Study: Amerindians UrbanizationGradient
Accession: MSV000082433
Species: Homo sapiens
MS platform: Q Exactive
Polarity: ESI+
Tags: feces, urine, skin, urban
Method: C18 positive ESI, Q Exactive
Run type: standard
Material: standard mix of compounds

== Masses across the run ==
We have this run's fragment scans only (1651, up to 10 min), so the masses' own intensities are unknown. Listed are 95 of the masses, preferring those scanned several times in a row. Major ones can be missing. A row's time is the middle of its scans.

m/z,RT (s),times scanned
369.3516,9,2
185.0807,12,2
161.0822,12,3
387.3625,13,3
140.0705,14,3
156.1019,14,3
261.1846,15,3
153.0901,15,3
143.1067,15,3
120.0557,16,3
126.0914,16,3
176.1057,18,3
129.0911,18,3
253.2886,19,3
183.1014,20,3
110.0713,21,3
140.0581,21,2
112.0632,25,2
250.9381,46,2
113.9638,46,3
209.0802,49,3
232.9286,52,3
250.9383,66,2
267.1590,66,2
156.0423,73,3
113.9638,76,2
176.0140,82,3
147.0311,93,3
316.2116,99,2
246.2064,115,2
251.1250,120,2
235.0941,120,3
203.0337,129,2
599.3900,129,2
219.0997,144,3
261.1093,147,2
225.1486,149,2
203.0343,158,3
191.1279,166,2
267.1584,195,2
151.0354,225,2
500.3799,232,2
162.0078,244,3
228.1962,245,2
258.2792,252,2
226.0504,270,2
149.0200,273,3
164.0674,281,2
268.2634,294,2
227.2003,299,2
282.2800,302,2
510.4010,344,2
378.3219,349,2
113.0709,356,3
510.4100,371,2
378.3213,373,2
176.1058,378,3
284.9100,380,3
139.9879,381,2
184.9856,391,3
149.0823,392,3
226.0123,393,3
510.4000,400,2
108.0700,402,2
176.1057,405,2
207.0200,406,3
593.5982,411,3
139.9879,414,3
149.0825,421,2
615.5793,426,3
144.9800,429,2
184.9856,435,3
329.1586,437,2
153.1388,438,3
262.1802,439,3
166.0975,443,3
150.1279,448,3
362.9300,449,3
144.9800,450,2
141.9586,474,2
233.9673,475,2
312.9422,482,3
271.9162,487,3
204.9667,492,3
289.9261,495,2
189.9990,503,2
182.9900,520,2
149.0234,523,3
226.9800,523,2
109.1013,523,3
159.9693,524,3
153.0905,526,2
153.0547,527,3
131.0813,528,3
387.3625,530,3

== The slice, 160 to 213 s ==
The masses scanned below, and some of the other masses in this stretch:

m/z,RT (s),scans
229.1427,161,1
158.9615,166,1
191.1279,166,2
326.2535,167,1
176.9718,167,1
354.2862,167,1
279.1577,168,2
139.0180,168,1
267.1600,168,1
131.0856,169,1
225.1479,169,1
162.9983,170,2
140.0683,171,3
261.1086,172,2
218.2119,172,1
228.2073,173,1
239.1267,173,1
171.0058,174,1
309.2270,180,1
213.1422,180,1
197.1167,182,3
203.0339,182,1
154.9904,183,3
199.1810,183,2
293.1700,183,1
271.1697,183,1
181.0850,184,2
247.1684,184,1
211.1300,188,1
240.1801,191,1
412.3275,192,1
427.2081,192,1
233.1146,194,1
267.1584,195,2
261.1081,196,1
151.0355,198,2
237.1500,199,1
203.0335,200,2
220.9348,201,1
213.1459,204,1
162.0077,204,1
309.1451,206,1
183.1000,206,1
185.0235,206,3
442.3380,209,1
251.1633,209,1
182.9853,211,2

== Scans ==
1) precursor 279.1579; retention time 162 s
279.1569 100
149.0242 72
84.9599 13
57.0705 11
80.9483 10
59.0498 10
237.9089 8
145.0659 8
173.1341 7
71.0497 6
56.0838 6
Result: Tentative formulas, best first: C10H24N4O3P+ 0.14; C16H23O4+ 0.12. Fragments with one fitting formula: 71.0497 C4H7O+, 59.0498 C3H7O+, 57.0705 C4H9+.

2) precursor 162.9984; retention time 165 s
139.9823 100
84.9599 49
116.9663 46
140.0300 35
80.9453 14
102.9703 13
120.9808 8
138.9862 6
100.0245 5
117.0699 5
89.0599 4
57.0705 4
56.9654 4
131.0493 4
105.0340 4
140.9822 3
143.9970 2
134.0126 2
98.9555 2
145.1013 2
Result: Likely inorganic or metal-containing ion. Estimated probability 0.80.

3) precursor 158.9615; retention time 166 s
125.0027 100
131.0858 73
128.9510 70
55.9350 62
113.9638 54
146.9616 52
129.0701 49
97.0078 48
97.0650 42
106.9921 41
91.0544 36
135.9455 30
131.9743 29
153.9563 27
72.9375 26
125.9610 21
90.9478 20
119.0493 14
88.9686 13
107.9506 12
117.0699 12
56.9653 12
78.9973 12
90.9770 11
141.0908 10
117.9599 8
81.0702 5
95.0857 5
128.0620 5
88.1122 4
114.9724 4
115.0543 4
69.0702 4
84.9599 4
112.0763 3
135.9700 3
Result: Likely salt cluster ion. Estimated probability 0.97.

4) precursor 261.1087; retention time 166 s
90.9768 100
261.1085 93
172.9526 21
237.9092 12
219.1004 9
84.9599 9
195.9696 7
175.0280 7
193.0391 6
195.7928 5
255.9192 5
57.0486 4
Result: Best ion formula, uncertain: C13H18NaO4+. This spectrum alone may not be enough to confirm it.

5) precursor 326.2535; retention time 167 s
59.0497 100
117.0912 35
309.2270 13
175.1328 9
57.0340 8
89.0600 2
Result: [M+NH4]+ of C15H32O6, probably PPG (5), CC(O)COC(C)COC(C)COC(C)COC(C)CO. Estimated probability 0.71. Class: Organooxygen compounds.
Assigned peaks:
m/z 57.0340 C3H5O+
m/z 59.0497 C3H7O+
m/z 117.0912 C6H13O2+
m/z 175.1328 C9H19O3+
m/z 309.2270 C15H33O6+
Chance of each structure for C15H32O6 [M+NH4]+:
PPG (5), CC(O)COC(C)COC(C)COC(C)COC(C)CO: 71%
OCCCOCCCOCCCOCCCOCCCO: 9%
CC(O)COCC(C)OC(C)COCC(C)OC(C)CO: 3%
none of these: 17%

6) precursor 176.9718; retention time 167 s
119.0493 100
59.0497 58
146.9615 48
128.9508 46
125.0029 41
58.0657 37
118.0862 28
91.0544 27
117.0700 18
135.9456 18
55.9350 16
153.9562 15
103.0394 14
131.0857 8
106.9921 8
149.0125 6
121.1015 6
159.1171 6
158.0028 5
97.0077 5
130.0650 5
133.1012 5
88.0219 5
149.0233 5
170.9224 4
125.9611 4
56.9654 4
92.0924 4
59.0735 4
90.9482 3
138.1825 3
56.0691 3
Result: Likely iron adduct ion: FeC3H7NO4+. Estimated probability 0.91.

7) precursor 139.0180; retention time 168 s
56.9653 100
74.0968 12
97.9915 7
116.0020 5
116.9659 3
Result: Likely inorganic or metal-containing ion. Estimated probability 0.80.

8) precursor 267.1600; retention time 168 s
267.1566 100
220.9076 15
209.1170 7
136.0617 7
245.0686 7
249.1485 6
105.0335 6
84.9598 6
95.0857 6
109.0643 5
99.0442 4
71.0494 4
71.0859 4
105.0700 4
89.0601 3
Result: Precursor loses H2O to 249.1485. Fragments with one fitting formula: 105.0700 C8H9+, 99.0442 C5H7O2+, 95.0857 C7H11+, 89.0601 C4H9O2+, 71.0859 C5H11+, 71.0494 C4H7O+.

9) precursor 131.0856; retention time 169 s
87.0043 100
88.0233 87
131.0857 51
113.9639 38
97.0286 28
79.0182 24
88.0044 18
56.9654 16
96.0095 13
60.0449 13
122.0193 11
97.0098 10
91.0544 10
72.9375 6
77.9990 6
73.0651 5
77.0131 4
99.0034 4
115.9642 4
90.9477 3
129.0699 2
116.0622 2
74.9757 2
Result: Best ion formula, uncertain: C10H11+. A better scan would help confirm this. Some main peaks are unassigned, so the spectrum may be mixed.

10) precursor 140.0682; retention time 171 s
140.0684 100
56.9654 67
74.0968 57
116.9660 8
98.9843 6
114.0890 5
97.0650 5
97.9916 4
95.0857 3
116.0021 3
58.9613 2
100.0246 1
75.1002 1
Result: Not annotated.

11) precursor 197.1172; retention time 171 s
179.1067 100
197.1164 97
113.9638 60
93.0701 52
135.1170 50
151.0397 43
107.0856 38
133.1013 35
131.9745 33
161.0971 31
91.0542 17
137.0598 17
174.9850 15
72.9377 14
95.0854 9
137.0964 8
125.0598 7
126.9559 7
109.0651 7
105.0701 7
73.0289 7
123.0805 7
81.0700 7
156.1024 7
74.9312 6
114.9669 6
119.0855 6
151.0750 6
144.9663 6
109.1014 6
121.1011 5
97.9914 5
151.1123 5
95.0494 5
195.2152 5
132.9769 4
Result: Best ion formula, uncertain: C11H17O3+. Estimated probability 0.83.
Assigned peaks:
m/z 73.0289 C3H5O2+
m/z 81.0700 C6H9+
m/z 91.0542 C7H7+
m/z 93.0701 C7H9+
m/z 95.0494 C6H7O+
m/z 95.0854 C7H11+
m/z 105.0701 C8H9+
m/z 107.0856 C8H11+
m/z 109.0651 C7H9O+
m/z 109.1014 C8H13+
m/z 119.0855 C9H11+
m/z 121.1011 C9H13+
m/z 123.0805 C8H11O+
m/z 125.0598 C7H9O2+
m/z 133.1013 C10H13+
m/z 135.1170 C10H15+
m/z 137.0598 C8H9O2+
m/z 137.0964 C9H13O+
m/z 151.0750 C9H11O2+
m/z 151.1123 C10H15O+
m/z 161.0971 C11H13O+
m/z 179.1067 C11H15O2+
m/z 197.1164 C11H17O3+ precursor
Chance of each structure for C11H16O3 [M+H]+:
Loliolide, CC1(C)CC(O)CC2(C)OC(=O)C=C12: 11%
none of these: 89%

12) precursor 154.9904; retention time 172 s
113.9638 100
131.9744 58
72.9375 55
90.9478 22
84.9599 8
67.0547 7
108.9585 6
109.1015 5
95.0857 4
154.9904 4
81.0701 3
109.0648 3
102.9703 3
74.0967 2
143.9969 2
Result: Likely inorganic or metal-containing ion. Estimated probability 0.80.

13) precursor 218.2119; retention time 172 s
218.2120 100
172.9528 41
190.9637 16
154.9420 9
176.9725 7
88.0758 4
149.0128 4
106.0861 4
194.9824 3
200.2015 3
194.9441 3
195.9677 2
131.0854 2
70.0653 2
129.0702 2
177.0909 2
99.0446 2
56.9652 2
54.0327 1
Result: The ion is C12H28NO2+.

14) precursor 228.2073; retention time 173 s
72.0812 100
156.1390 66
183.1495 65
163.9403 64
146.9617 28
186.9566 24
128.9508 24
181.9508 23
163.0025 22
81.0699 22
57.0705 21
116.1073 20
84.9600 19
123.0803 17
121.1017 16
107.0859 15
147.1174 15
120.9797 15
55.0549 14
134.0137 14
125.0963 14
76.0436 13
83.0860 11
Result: Best ion formula, uncertain: C12H26N3O+. Estimated probability 0.58.
Assigned peaks:
m/z 55.0549 C4H7+
m/z 57.0705 C4H9+
m/z 72.0812 C4H10N+
m/z 81.0699 C6H9+
m/z 83.0860 C6H11+
m/z 107.0859 C8H11+
m/z 116.1073 C6H14NO+
m/z 121.1017 C9H13+
m/z 123.0803 C8H11O+
m/z 125.0963 C8H13O+
m/z 156.1390 C9H18NO+
m/z 183.1495 C10H19N2O+

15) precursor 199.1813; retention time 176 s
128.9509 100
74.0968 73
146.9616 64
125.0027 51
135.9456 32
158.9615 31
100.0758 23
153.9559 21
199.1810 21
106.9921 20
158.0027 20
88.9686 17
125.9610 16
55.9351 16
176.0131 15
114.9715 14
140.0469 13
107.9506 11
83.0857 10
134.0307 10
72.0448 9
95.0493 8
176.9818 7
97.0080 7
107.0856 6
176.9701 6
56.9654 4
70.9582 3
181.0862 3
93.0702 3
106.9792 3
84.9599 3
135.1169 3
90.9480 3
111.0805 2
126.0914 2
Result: Best ion formula, uncertain: C11H23N2O+. This spectrum alone may not be enough to confirm it. Some main peaks are unassigned, so the spectrum may be mixed.

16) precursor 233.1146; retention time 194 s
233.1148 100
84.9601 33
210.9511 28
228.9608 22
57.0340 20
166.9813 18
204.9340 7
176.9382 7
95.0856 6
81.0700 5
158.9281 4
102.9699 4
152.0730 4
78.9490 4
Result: Likely inorganic or metal-containing ion. Estimated probability 0.80.

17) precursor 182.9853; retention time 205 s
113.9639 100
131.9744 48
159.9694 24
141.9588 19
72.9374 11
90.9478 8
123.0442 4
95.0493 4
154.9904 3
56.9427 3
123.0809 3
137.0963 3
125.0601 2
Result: Likely inorganic or metal-containing ion. Estimated probability 0.80.

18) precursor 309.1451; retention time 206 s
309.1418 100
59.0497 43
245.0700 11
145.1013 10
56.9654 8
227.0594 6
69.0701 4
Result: Fragments with one fitting formula: 145.1013 C11H13+, 69.0701 C5H9+, 59.0497 C3H7O+.

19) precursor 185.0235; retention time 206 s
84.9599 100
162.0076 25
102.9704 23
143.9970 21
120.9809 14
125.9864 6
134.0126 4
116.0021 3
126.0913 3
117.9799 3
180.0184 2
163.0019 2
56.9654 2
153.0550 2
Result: Likely calcium adduct ion: CaC5H9N2O3+. Estimated probability 0.93.

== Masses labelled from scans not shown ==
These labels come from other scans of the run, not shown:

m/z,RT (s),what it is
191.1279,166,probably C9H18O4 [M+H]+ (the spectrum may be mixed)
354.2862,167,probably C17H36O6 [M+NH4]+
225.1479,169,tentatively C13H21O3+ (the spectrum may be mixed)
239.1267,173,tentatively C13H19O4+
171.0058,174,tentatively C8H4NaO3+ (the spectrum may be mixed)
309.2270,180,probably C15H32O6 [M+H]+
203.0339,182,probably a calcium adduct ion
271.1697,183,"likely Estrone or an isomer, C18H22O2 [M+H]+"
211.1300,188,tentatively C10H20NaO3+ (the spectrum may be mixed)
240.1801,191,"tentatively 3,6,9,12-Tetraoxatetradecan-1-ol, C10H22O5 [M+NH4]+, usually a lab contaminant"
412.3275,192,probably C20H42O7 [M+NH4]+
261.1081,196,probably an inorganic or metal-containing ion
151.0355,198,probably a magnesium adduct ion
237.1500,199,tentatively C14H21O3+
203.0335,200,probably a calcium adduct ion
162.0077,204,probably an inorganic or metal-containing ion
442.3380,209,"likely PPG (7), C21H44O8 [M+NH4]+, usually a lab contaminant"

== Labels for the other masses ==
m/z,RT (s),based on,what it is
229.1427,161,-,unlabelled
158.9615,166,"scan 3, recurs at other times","probably a salt cluster ion (perhaps background, or a peak's tail)"
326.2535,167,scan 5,"likely PPG (5), C15H32O6 [M+NH4]+, usually a lab contaminant"
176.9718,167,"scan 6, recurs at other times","probably an iron adduct ion (perhaps background, or a peak's tail)"
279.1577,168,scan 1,unlabelled
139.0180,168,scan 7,probably an inorganic or metal-containing ion
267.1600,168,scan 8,unlabelled
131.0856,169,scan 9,tentatively C10H11+ (the spectrum may be mixed)
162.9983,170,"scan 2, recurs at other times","probably an inorganic or metal-containing ion (perhaps background, or a peak's tail)"
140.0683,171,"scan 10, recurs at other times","unlabelled (perhaps background, or a peak's tail)"
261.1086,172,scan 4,tentatively C13H18NaO4+
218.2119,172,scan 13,probably C12H28NO2+
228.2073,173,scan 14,tentatively C12H26N3O+
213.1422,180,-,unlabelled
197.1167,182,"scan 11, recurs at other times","tentatively C11H17O3+ (perhaps background, or a peak's tail)"
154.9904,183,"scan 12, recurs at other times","probably an inorganic or metal-containing ion (perhaps background, or a peak's tail)"
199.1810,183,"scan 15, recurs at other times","tentatively C11H23N2O+ (the spectrum may be mixed) (perhaps background, or a peak's tail)"
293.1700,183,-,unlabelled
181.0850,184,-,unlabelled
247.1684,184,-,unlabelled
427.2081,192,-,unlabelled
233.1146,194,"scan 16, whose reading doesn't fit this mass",unlabelled
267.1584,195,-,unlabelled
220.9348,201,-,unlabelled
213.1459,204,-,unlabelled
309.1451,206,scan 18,unlabelled
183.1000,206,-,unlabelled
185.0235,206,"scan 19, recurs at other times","probably a calcium adduct ion (perhaps background, or a peak's tail)"
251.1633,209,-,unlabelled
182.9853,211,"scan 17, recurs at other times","probably an inorganic or metal-containing ion (perhaps background, or a peak's tail)"